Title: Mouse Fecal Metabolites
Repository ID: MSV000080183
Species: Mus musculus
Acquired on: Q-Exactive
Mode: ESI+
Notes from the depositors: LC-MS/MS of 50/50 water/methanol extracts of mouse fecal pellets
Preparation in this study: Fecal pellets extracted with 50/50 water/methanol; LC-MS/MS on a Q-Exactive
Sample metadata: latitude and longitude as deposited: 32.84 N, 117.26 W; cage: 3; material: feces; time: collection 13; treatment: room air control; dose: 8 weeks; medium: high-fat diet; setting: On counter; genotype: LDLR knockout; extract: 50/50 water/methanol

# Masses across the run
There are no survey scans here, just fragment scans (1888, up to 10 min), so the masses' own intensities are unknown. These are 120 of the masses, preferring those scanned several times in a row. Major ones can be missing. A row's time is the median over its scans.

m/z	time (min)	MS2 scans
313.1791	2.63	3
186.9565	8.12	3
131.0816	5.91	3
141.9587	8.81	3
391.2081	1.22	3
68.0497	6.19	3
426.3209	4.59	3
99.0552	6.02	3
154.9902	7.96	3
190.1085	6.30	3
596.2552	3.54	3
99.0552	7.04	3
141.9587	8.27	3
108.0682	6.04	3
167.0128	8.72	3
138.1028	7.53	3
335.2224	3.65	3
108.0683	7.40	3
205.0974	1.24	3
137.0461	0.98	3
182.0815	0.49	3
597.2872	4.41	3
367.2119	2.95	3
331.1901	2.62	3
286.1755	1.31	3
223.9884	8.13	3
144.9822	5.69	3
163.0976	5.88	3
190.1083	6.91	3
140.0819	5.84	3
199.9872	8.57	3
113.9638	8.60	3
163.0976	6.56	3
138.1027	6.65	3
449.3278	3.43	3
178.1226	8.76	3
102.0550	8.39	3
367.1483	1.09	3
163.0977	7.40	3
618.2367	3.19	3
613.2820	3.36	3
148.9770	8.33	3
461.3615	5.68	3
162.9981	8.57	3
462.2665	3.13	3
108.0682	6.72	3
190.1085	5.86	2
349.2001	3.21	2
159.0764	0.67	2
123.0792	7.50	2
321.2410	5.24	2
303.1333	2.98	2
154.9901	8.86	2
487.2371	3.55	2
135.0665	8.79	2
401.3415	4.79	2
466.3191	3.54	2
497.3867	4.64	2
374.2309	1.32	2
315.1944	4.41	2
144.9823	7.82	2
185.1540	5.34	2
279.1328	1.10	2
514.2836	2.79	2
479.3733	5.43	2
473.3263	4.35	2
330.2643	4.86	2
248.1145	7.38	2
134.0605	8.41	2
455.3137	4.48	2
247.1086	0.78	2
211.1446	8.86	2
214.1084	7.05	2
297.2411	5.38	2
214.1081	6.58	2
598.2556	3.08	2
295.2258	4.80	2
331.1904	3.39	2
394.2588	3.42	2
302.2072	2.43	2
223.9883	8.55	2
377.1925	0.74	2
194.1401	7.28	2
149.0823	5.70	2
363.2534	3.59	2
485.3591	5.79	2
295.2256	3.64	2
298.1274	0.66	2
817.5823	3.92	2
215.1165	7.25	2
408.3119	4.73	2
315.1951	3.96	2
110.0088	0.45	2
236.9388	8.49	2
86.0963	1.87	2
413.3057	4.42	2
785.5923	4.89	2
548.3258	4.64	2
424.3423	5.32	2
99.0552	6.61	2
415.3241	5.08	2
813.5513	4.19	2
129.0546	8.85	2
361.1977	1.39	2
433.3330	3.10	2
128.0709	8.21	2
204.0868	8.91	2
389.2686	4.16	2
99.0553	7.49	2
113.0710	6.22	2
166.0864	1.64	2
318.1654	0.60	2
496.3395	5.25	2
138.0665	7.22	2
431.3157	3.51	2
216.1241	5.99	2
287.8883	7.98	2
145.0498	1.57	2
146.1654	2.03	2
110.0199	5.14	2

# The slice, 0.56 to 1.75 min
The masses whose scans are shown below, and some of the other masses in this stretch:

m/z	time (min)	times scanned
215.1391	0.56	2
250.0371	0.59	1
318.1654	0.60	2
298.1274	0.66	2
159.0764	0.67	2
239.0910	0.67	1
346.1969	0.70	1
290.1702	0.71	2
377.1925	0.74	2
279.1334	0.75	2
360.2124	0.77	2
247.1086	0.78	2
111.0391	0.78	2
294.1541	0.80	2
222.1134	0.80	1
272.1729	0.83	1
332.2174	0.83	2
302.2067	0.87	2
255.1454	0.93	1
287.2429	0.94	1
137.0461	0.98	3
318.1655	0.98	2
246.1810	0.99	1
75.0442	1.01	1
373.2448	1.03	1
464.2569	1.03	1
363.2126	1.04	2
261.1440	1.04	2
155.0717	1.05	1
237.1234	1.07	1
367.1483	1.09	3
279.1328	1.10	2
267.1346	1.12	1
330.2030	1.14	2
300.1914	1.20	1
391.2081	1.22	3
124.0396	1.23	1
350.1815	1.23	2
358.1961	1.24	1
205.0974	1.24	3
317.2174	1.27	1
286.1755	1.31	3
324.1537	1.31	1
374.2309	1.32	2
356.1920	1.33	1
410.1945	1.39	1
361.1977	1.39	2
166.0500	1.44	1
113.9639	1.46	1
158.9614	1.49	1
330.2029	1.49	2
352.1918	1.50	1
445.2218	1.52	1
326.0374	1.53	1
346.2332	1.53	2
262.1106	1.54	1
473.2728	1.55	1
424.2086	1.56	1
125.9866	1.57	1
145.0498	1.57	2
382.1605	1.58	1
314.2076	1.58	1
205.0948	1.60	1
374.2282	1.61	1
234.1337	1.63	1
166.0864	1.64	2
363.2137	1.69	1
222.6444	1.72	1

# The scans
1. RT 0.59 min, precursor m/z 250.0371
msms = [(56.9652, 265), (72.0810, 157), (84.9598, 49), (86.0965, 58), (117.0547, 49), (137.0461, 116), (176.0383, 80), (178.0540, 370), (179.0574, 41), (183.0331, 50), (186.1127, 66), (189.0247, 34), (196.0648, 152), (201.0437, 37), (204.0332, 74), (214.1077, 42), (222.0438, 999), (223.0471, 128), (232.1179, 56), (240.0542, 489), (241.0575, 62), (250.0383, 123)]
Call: Likely calcium adduct ion: CaC10H12NO4+.

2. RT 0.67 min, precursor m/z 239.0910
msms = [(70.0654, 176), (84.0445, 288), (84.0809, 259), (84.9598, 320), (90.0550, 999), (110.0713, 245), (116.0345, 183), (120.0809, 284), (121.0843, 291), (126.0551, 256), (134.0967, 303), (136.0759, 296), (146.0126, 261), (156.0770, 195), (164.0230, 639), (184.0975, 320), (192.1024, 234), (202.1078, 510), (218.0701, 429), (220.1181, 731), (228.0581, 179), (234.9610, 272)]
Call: Low-mass fragments fit 134.0967 C9H12N+, 120.0809 C8H10N+, 116.0345 C4H6NO3+, 90.0550 C3H8NO2+, 84.0809 C5H10N+, 84.0445 C4H6NO+, 70.0654 C4H8N+.

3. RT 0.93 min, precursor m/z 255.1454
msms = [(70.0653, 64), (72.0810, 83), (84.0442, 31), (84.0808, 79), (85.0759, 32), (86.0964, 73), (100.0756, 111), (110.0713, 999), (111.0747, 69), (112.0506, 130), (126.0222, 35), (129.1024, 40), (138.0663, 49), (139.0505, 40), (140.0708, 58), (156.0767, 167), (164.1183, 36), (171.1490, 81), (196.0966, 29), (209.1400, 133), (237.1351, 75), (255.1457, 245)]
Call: Ion C11H19N4O3+, likely [M+H]+ of C11H18N4O3; structure open. Class: Carboxylic acids and derivatives.
Annotated peaks: 70.0653 C4H8N+; 72.0810 C4H10N+; 84.0808 C5H10N+; 86.0964 C5H12N+; 100.0756 C5H10NO+; 110.0713 C5H8N3+; 112.0506 C4H6N3O+; 138.0663 C6H8N3O+; 139.0505 C6H7N2O2+; 140.0708 C7H10NO2+; 156.0767 C6H10N3O2+ (loss of C5H9NO); 171.1490 C9H19N2O+ (loss of C2N2O2); 209.1400 C10H17N4O+ (loss of CH2O2); 237.1351 C11H17N4O2+ (loss of H2O); 255.1457 precursor

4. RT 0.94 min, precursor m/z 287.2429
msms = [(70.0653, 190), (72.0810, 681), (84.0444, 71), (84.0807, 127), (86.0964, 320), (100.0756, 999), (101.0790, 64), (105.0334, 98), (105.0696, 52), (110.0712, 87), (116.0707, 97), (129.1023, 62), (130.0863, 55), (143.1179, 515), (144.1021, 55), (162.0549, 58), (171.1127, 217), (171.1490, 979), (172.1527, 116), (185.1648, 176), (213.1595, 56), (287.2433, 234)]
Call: Ion C14H31N4O2+, likely [M+H]+ of C14H30N4O2; structure open.
Annotated peaks: 70.0653 C4H8N+; 72.0810 C4H10N+; 84.0444 C4H6NO+; 84.0807 C5H10N+; 86.0964 C5H12N+; 100.0756 C5H10NO+; 105.0334 C7H5O+; 105.0696 C8H9+; 110.0712 C5H8N3+; 116.0707 C5H10NO2+; 129.1023 C6H13N2O+; 130.0863 C6H12NO2+; 143.1179 C7H15N2O+; 144.1021 C7H14NO2+; 171.1127 C8H15N2O2+; 171.1490 C9H19N2O+; 185.1648 C10H21N2O+; 213.1595 C11H21N2O2+ (loss of C3H10N2); 287.2433 precursor
Candidates for C14H30N4O2 [M+H]+, with the chance of each: N1,N12-Diacetylspermine, CC(=O)NCCCNCCCCNCCCNC(C)=O: 0.41; CC(=O)N(CCCN)CCCCN(CCCN)C(C)=O: 0.04; other: 0.55

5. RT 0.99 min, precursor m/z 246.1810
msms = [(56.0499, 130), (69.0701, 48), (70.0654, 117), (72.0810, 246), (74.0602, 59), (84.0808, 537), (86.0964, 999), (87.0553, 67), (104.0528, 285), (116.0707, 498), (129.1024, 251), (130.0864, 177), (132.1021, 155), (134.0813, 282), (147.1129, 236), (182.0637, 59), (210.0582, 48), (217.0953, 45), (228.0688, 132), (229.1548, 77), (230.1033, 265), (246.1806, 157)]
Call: Ion C11H24N3O3+, likely [M+H]+ of C11H23N3O3; structure open. Class: Carboxylic acids and derivatives.
Annotated peaks: 56.0499 C3H6N+; 69.0701 C5H9+; 70.0654 C4H8N+; 72.0810 C4H10N+; 74.0602 C3H8NO+; 84.0808 C5H10N+; 86.0964 C5H12N+; 87.0553 C3H7N2O+; 116.0707 C5H10NO2+; 129.1024 C6H13N2O+; 130.0864 C6H12NO2+; 132.1021 C6H14NO2+; 134.0813 C5H12NO3+; 147.1129 C6H15N2O2+ (loss of C5H9NO); 229.1548 C11H21N2O3+ (loss of NH3); 246.1806 precursor
Candidates for C11H23N3O3 [M+H]+, with the chance of each: Lysylvaline, CC(C)C(NC(=O)C(N)CCCCN)C(=O)O: 0.08; 2-[[(2S)-2,5-diaminopentanoyl]amino]-3-methylpentanoic acid, CCC(C)C(NC(=O)C(N)CCCN)C(=O)O (in silico): 0.05; Valyllysine, CC(C)C(N)C(=O)NC(CCCCN)C(=O)O: 0.04; other: 0.83

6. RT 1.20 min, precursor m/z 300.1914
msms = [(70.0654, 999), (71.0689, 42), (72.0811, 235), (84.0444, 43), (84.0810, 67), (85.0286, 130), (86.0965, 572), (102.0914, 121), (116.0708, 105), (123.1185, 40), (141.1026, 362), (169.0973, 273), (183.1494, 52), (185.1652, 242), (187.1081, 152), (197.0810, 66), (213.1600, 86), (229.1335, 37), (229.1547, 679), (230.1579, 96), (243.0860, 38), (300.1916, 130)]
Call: Tentatively Ala-Pro-Ile, CCC(C)C(NC(=O)C1CCCN1C(=O)C(C)N)C(=O)O or a related isomer (C14H25N3O4, [M+H]+). Class: Carboxylic acids and derivatives.
Annotated peaks: 70.0654 C4H8N+; 72.0811 C4H10N+; 84.0444 C4H6NO+; 84.0810 C5H10N+; 85.0286 C4H5O2+; 86.0965 C5H12N+; 102.0914 C5H12NO+; 116.0708 C5H10NO2+; 141.1026 C7H13N2O+; 169.0973 C8H13N2O2+; 183.1494 C10H19N2O+; 185.1652 C10H21N2O+; 187.1081 C8H15N2O3+; 197.0810 C10H13O4+; 213.1600 C11H21N2O2+ (loss of C3H5NO2); 229.1547 C11H21N2O3+ (loss of C3H5NO); 300.1916 precursor
Candidates for C14H25N3O4 [M+H]+, with the chance of each: Ala-Pro-Ile, CCC(C)C(NC(=O)C1CCCN1C(=O)C(C)N)C(=O)O: 0.11; Ala-Pro-Leu, CC(C)CC(NC(=O)C1CCCN1C(=O)C(C)N)C(=O)O: 0.05; other: 0.84

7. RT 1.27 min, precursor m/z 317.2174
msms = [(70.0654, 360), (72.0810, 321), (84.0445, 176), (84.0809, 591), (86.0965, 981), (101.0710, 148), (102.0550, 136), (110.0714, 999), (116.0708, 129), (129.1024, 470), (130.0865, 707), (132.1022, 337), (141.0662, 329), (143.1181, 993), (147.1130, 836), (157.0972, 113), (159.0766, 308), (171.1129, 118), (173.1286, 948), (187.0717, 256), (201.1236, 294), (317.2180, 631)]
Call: Appears at about the same time as scan 6, and the two masses fit one molecule, C14H25N3O4, as [M+H]+ there and [M+NH4]+ here. That would make the ion C14H29N4O4+.
Annotated peaks: 70.0654 C4H8N+; 72.0810 C4H10N+; 84.0445 C4H6NO+; 84.0809 C5H10N+; 86.0965 C5H12N+; 101.0710 C4H9N2O+; 102.0550 C4H8NO2+; 110.0714 C5H8N3+; 116.0708 C5H10NO2+; 129.1024 C6H13N2O+; 130.0865 C6H12NO2+; 132.1022 C6H14NO2+; 141.0662 C6H9N2O2+; 143.1181 C7H15N2O+; 147.1130 C6H15N2O2+; 157.0972 C7H13N2O2+; 159.0766 C6H11N2O3+; 171.1129 C8H15N2O2+; 173.1286 C8H17N2O2+; 187.0717 C7H11N2O4+; 201.1236 C9H17N2O3+; 317.2180 precursor
Candidates for C14H28N4O4 [M+H]+, with the chance of each: isoleucylglycyllysine, CCC(C)C(N)C(=O)NCC(=O)NC(CCCCN)C(=O)O: 0.06; leucylglycyllysine, CC(C)CC(N)C(=O)NCC(=O)NC(CCCCN)C(=O)O: 0.04; other: 0.90

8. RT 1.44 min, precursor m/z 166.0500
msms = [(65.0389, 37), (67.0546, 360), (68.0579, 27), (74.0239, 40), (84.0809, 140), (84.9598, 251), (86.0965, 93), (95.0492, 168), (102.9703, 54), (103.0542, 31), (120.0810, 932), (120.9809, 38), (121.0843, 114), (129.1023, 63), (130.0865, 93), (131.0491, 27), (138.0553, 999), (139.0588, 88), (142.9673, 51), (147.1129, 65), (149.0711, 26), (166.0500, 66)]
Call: Best ion formula, uncertain: C8H8NO3+. This spectrum alone may not be enough to confirm it.
Annotated peaks: 67.0546 C5H7+ (loss of C3HNO3); 74.0239 C2H4NO2+ (loss of C6H4O); 95.0492 C6H7O+ (loss of C2HNO2); 138.0553 C7H8NO2+ (loss of CO); 166.0500 precursor

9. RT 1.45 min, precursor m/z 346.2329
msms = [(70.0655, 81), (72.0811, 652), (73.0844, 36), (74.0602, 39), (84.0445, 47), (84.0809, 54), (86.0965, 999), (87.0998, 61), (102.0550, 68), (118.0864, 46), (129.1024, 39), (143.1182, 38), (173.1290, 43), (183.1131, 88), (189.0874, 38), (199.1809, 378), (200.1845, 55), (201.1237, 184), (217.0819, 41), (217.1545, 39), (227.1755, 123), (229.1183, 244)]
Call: Ion C16H32N3O5+, likely [M+H]+ of C16H31N3O5; structure open. Class: Polypeptides. This scan alone may not settle the call.
Annotated peaks: 70.0655 C4H8N+; 72.0811 C4H10N+; 84.0445 C4H6NO+; 84.0809 C5H10N+; 86.0965 C5H12N+; 102.0550 C4H8NO2+; 118.0864 C5H12NO2+; 173.1290 C8H17N2O2+; 183.1131 C9H15N2O2+; 199.1809 C11H23N2O+; 201.1237 C9H17N2O3+; 217.0819 C8H13N2O5+; 227.1755 C12H23N2O2+; 229.1183 C10H17N2O4+

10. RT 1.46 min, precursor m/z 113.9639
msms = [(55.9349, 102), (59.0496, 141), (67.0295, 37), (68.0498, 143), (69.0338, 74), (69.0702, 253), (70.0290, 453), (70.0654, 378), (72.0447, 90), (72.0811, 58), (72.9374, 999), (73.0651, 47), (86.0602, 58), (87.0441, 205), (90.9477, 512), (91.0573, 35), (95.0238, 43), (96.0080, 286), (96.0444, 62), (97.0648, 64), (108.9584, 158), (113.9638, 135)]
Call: Likely iron adduct ion: FeC2H4NO+.

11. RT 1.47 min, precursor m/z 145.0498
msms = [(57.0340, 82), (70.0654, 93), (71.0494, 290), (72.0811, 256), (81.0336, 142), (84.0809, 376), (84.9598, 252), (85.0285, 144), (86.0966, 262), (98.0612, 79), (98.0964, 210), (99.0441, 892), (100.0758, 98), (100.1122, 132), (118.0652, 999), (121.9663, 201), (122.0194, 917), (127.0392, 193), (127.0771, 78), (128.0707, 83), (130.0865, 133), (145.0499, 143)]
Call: Mass differences fit H2O to 127.0392, CH2O2 to 99.0441, C2H4O2 to 85.0285, C2H2O3 to 71.0494. Low-mass fragments fit 85.0285 C4H5O2+, 57.0340 C3H5O+.

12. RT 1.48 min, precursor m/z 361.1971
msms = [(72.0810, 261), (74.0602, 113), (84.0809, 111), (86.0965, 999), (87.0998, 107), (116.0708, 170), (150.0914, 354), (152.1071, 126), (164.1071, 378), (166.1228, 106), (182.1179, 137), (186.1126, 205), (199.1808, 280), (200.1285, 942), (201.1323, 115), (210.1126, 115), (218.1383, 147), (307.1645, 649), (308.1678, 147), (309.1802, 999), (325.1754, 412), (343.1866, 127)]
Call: Ion C16H29N2O7+, likely [M+H]+ of C16H28N2O7; structure open.
Annotated peaks: 72.0810 C4H10N+; 74.0602 C3H8NO+; 84.0809 C5H10N+; 86.0965 C5H12N+; 116.0708 C5H10NO2+; 150.0914 C9H12NO+; 152.1071 C9H14NO+; 164.1071 C10H14NO+; 166.1228 C10H16NO+; 182.1179 C10H16NO2+; 186.1126 C9H16NO3+; 199.1808 C11H23N2O+; 200.1285 C10H18NO3+; 210.1126 C11H16NO3+; 218.1383 C10H20NO4+; 307.1645 C16H23N2O4+ (loss of 3 H2O); 325.1754 C16H25N2O5+ (loss of 2 H2O); 343.1866 C16H27N2O6+ (loss of H2O)

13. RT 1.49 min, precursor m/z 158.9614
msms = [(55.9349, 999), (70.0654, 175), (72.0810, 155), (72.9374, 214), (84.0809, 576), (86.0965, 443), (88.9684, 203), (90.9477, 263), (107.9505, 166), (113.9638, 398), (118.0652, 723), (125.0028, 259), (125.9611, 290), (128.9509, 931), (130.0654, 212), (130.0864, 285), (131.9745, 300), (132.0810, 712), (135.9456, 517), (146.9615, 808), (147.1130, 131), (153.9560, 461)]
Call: Reads as salt cluster ion.

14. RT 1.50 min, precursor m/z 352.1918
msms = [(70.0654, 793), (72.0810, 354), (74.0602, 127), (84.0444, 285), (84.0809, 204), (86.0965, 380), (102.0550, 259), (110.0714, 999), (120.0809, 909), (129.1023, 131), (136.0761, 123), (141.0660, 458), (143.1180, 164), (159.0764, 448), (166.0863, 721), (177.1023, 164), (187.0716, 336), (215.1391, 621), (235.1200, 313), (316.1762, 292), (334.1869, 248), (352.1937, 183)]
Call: Best ion formula, uncertain: C14H30N3O5S+. This ion alone may not settle the call.
Annotated peaks: 70.0654 C4H8N+; 72.0810 C4H10N+; 74.0602 C3H8NO+; 84.0444 C4H6NO+; 84.0809 C5H10N+; 86.0965 C5H12N+; 102.0550 C4H8NO2+; 110.0714 C5H8N3+; 120.0809 C8H10N+; 129.1023 C6H13N2O+; 136.0761 C8H10NO+; 141.0660 C6H9N2O2+; 143.1180 C7H15N2O+; 159.0764 C6H11N2O3+; 166.0863 C9H12NO2+; 177.1023 C10H13N2O+; 187.0716 C7H11N2O4+; 215.1391 C10H19N2O3+; 352.1937 precursor

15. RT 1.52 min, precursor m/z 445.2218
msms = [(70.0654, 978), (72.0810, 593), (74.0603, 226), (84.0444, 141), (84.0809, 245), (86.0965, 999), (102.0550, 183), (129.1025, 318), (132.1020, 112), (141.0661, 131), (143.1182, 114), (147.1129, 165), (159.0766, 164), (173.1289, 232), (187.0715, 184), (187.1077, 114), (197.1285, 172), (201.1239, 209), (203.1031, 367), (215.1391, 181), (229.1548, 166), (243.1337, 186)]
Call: Low-mass fragments fit 102.0550 C4H8NO2+, 86.0965 C5H12N+, 84.0809 C5H10N+, 84.0444 C4H6NO+, 74.0603 C3H8NO+, 72.0810 C4H10N+, 70.0654 C4H8N+.

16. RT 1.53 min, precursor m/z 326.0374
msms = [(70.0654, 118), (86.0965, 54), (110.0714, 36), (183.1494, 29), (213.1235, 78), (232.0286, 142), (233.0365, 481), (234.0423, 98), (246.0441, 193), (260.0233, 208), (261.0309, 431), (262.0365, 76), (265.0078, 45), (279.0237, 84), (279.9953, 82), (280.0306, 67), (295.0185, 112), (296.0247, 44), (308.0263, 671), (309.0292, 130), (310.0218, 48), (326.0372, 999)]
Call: [M+H]+ of C11H11N5O3S2, probably Urothion, CSc1c(C(O)CO)sc2nc3nc(N)[nH]c(=O)c3nc12. Class: Pteridines and derivatives.
Annotated peaks: 70.0654 C4H8N+; 110.0714 C5H8N3+; 232.0286 C9H6N5OS+ (loss of C2H6O2S); 246.0441 C10H8N5OS+ (loss of CH4O2S); 260.0233 C10H6N5O2S+; 261.0309 C10H7N5O2S+•; 279.0237 C10H9N5OS2+•; 279.9953 C9H6N5O2S2+ (loss of C2H6O); 280.0306 C10H10N5OS2+ (loss of CH2O2); 295.0185 C10H9N5O2S2+•; 308.0263 C11H10N5O2S2+ (loss of H2O); 326.0372 precursor
Candidates for C11H11N5O3S2 [M+H]+, with the chance of each: Urothion, CSc1c(C(O)CO)sc2nc3nc(N)[nH]c(=O)c3nc12: 0.77; other: 0.23

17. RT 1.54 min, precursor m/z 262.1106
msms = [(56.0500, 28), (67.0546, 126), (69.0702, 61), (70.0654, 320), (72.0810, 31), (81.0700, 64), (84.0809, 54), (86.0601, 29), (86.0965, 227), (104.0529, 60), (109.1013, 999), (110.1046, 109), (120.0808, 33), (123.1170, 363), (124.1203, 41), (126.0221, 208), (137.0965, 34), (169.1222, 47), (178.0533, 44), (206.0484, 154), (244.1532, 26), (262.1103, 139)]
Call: Best ion formula, uncertain: C11H20NO4S+.
Annotated peaks: 67.0546 C5H7+; 69.0702 C5H9+; 70.0654 C4H8N+; 81.0700 C6H9+; 84.0809 C5H10N+; 86.0965 C5H12N+; 104.0529 C4H10NS+; 109.1013 C8H13+; 123.1170 C9H15+; 126.0221 C2H8NO3S+; 169.1222 C10H17O2+ (loss of CH3NO2S); 178.0533 C6H12NO3S+ (loss of C5H8O); 206.0484 C7H12NO4S+ (loss of C4H8); 262.1103 precursor

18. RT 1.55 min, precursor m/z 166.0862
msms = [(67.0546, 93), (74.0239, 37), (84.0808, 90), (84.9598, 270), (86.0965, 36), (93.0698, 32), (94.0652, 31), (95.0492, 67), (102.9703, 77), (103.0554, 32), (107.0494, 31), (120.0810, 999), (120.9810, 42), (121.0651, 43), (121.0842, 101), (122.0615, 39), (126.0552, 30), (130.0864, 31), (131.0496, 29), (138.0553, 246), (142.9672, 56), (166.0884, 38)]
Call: [M+H]+ of C9H11NO2, probably Phenylalanine, NC(Cc1ccccc1)C(=O)O.
Annotated peaks: 67.0546 C5H7+ (loss of C4H5NO2); 84.0808 C5H10N+ (loss of C4H2O2); 95.0492 C6H7O+ (loss of C3H5NO); 120.0810 C8H10N+ phenylalanine immonium; 121.0651 C8H9O+ (loss of CH3NO); 138.0553 C7H8NO2+ (loss of C2H4)
Candidates for C9H11NO2 [M+H]+, with the chance of each: Phenylalanine, NC(Cc1ccccc1)C(=O)O: 0.70; 2-amino-2-cyclohepta-2,4,6-trien-1-ylacetic acid, NC(C(=O)O)C1C=CC=CC=C1: 0.04; other: 0.26

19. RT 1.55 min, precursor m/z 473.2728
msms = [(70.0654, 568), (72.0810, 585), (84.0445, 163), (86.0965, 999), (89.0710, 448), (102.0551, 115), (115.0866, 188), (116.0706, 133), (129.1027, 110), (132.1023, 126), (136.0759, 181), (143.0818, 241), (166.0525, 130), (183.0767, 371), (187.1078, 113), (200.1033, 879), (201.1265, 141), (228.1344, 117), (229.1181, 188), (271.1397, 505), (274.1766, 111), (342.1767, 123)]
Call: Best ion formula, uncertain: C20H37N6O7+. This scan alone may not settle the call.
Annotated peaks: 70.0654 C4H8N+; 72.0810 C4H10N+; 84.0445 C4H6NO+; 86.0965 C5H12N+; 89.0710 C3H9N2O+; 102.0551 C4H8NO2+; 115.0866 C5H11N2O+; 116.0706 C5H10NO2+; 129.1027 C6H13N2O+; 132.1023 C6H14NO2+; 136.0759 C8H10NO+; 143.0818 C6H11N2O2+; 166.0525 C11H6N2+•; 183.0767 C8H11N2O3+; 187.1078 C8H15N2O3+; 200.1033 C8H14N3O3+; 201.1265 C14H17O+; 228.1344 C10H18N3O3+; 271.1397 C11H19N4O4+; 274.1766 C12H24N3O4+; 342.1767 C14H24N5O5+

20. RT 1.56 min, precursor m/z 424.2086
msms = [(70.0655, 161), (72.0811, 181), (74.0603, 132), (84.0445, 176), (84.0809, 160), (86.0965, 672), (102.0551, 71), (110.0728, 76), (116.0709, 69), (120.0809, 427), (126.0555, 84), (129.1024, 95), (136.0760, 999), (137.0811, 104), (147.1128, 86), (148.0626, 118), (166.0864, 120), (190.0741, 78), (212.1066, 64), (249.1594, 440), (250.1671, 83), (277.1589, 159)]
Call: Tentatively Tyr-Leu-Glu, CC(C)CC(NC(=O)C(N)Cc1ccc(O)cc1)C(=O)NC(CCC(=O)O)C(=O)O or a related isomer (C20H29N3O7, [M+H]+). Class: Polypeptides.
Annotated peaks: 70.0655 C4H8N+; 72.0811 C4H10N+; 74.0603 C3H8NO+; 84.0445 C4H6NO+; 84.0809 C5H10N+; 86.0965 C5H12N+; 102.0551 C4H8NO2+; 116.0709 C5H10NO2+; 120.0809 C8H10N+; 126.0555 C6H8NO2+; 129.1024 C6H13N2O+; 136.0760 C8H10NO+; 147.1128 C6H15N2O2+; 148.0626 C8H8N2O+•; 166.0864 C9H12NO2+; 212.1066 C14H14NO+; 249.1594 C14H21N2O2+; 277.1589 C18H19N3+•
Candidates for C20H29N3O7 [M+H]+, with the chance of each: Tyr-Leu-Glu, CC(C)CC(NC(=O)C(N)Cc1ccc(O)cc1)C(=O)NC(CCC(=O)O)C(=O)O: 0.10; Leu-Tyr-Glu, CC(C)CC(N)C(=O)NC(Cc1ccc(O)cc1)C(=O)NC(CCC(=O)O)C(=O)O: 0.04; Tyr-Ile-Glu, CCC(C)C(NC(=O)C(N)Cc1ccc(O)cc1)C(=O)NC(CCC(=O)O)C(=O)O: 0.04; other: 0.82

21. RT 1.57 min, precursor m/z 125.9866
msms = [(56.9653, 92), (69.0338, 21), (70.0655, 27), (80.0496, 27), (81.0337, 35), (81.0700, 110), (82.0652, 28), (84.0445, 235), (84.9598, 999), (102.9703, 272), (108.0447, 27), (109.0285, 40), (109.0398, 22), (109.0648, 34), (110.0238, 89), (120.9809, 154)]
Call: Likely calcium adduct ion: CaC3H4NO2+.

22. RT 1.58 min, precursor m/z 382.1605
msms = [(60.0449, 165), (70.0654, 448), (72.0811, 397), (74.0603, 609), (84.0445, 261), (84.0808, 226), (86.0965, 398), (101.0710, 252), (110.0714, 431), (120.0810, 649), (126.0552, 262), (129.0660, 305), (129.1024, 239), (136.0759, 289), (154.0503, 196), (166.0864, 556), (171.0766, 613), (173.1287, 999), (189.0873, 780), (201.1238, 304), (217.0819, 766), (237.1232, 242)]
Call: Ion C17H24N3O7+, likely [M+H]+ of C17H23N3O7; structure open.
Annotated peaks: 60.0449 C2H6NO+; 70.0654 C4H8N+; 72.0811 C4H10N+; 74.0603 C3H8NO+; 84.0445 C4H6NO+; 84.0808 C5H10N+; 86.0965 C5H12N+; 101.0710 C4H9N2O+; 110.0714 C5H8N3+; 120.0810 C8H10N+; 126.0552 C6H8NO2+; 129.0660 C5H9N2O2+; 129.1024 C6H13N2O+; 136.0759 C8H10NO+; 154.0503 C7H8NO3+; 166.0864 C9H12NO2+; 171.0766 C7H11N2O3+; 173.1287 C8H17N2O2+; 189.0873 C7H13N2O4+; 201.1238 C9H17N2O3+; 217.0819 C8H13N2O5+; 237.1232 C12H17N2O3+
Candidates for C17H23N3O7 [M+H]+, with the chance of each: Thr-Asp-Phe, CC(O)C(N)C(=O)NC(CC(=O)O)C(=O)NC(Cc1ccccc1)C(=O)O: 0.11; Asp-Thr-Phe, CC(O)C(NC(=O)C(N)CC(=O)O)C(=O)NC(Cc1ccccc1)C(=O)O: 0.07; Glu-Ser-Phe, NC(CCC(=O)O)C(=O)NC(CO)C(=O)NC(Cc1ccccc1)C(=O)O: 0.03; other: 0.79

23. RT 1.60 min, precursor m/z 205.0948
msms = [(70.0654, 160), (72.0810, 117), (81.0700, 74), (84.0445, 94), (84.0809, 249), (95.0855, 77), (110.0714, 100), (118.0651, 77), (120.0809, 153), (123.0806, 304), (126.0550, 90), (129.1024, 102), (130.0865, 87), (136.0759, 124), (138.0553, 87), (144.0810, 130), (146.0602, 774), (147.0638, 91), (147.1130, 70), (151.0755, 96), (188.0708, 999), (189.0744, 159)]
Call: Low-mass fragments fit 120.0809 C8H10N+, 95.0855 C7H11+, 84.0809 C5H10N+, 84.0445 C4H6NO+, 81.0700 C6H9+, 72.0810 C4H10N+, 70.0654 C4H8N+.

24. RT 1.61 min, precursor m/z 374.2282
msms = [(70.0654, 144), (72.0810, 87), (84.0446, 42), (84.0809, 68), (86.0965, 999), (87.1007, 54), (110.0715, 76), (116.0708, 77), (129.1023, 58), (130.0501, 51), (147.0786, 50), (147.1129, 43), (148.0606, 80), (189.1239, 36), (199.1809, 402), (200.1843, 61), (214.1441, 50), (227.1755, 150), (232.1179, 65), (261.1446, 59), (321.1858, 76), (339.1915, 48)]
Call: Tentatively Ile-Ile-Glu, CCC(C)C(N)C(=O)NC(C(=O)NC(CCC(=O)O)C(=O)O)C(C)CC or a related isomer (C17H31N3O6, [M+H]+).
Annotated peaks: 70.0654 C4H8N+; 72.0810 C4H10N+; 84.0446 C4H6NO+; 84.0809 C5H10N+; 86.0965 C5H12N+; 110.0715 C5H8N3+; 116.0708 C5H10NO2+; 129.1023 C6H13N2O+; 130.0501 C5H8NO3+; 147.1129 C6H15N2O2+; 148.0606 C5H10NO4+; 199.1809 C11H23N2O+; 214.1441 C11H20NO3+; 227.1755 C12H23N2O2+; 232.1179 C10H18NO5+; 261.1446 C11H21N2O5+; 339.1915 C17H27N2O5+ (loss of H2O + NH3)
Candidates for C17H31N3O6 [M+H]+, with the chance of each: Ile-Ile-Glu, CCC(C)C(N)C(=O)NC(C(=O)NC(CCC(=O)O)C(=O)O)C(C)CC: 0.16; Leu-Leu-Glu, CC(C)CC(N)C(=O)NC(CC(C)C)C(=O)NC(CCC(=O)O)C(=O)O: 0.10; Ile-Leu-Glu, CCC(C)C(N)C(=O)NC(CC(C)C)C(=O)NC(CCC(=O)O)C(=O)O: 0.07; Leu-Ile-Glu, CCC(C)C(NC(=O)C(N)CC(C)C)C(=O)NC(CCC(=O)O)C(=O)O: 0.05; other: 0.62

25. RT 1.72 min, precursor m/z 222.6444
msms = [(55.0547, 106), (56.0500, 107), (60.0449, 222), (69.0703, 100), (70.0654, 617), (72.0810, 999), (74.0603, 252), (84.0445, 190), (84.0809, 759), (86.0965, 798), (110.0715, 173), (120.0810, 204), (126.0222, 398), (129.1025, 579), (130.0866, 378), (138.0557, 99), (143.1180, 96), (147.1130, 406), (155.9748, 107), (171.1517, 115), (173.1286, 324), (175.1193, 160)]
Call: Unknown.

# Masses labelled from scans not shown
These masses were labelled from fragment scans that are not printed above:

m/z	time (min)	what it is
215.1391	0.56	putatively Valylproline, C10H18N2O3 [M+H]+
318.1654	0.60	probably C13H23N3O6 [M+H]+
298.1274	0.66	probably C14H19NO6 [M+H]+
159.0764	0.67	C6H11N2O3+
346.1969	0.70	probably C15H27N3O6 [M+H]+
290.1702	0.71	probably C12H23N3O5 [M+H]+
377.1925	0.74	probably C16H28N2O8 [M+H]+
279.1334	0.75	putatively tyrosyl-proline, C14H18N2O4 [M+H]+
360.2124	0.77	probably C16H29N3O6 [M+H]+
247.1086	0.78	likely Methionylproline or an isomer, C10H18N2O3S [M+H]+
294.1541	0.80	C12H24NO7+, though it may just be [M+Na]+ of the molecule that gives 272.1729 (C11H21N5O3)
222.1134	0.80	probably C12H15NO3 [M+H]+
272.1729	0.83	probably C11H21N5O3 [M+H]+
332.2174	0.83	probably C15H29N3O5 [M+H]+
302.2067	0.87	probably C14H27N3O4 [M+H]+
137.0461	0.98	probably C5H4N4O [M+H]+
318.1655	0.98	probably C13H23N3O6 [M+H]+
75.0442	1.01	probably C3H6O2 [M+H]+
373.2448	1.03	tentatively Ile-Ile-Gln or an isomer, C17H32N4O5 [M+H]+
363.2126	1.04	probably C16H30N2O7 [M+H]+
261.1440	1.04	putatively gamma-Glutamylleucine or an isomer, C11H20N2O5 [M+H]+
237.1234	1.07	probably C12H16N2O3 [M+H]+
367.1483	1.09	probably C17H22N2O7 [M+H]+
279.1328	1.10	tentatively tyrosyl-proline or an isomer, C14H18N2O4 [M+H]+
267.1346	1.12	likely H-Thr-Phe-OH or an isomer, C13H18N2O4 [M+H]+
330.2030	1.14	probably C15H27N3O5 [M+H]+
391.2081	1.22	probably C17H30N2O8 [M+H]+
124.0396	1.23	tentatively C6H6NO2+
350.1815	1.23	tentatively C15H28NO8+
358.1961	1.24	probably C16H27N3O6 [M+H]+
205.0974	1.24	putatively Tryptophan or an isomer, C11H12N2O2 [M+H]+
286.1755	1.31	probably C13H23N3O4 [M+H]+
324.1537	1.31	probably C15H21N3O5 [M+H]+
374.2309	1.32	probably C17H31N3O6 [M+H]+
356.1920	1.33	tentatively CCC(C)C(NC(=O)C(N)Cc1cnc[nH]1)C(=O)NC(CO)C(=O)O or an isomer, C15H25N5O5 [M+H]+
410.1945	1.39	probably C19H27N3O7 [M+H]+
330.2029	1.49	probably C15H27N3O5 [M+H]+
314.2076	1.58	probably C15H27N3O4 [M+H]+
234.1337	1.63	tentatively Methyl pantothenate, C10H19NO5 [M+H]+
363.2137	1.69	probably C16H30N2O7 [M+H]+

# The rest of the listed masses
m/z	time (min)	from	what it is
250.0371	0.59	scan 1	probably a calcium adduct ion
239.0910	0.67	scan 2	not assigned
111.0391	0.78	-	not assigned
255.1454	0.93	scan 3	probably C11H18N4O3 [M+H]+
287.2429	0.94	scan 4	probably C14H30N4O2 [M+H]+
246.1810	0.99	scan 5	probably C11H23N3O3 [M+H]+
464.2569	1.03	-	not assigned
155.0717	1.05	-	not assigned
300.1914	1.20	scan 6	tentatively Ala-Pro-Ile or an isomer, C14H25N3O4 [M+H]+
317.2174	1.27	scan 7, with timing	probably [M+NH4]+ of the molecule that gives 300.1914 (tentatively Ala-Pro-Ile or an isomer)
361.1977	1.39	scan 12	probably C16H28N2O7 [M+H]+
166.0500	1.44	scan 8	tentatively C8H8NO3+
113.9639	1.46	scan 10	probably an iron adduct ion
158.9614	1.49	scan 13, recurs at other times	probably a salt cluster ion (perhaps background, or a peak's tail)
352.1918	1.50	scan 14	tentatively C14H30N3O5S+
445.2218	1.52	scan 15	not assigned
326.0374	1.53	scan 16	likely Urothion, C11H11N5O3S2 [M+H]+
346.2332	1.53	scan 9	probably C16H31N3O5 [M+H]+
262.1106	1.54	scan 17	tentatively C11H20NO4S+
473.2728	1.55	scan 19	tentatively C20H37N6O7+
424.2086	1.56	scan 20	tentatively Tyr-Leu-Glu or an isomer, C20H29N3O7 [M+H]+
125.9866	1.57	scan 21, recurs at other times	probably a calcium adduct ion (perhaps background, or a peak's tail)
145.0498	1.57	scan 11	not assigned
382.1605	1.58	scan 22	probably C17H23N3O7 [M+H]+
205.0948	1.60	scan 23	not assigned
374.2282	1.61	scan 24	tentatively Ile-Ile-Glu or an isomer, C17H31N3O6 [M+H]+
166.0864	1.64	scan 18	likely Phenylalanine, C9H11NO2 [M+H]+
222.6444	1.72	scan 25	not assigned

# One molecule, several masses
- At 1.20 min, 2 masses probably come from one molecule, tentatively Ala-Pro-Ile or an isomer (C14H25N3O4): 300.1914 [M+H]+ and 317.2174 [M+NH4]+.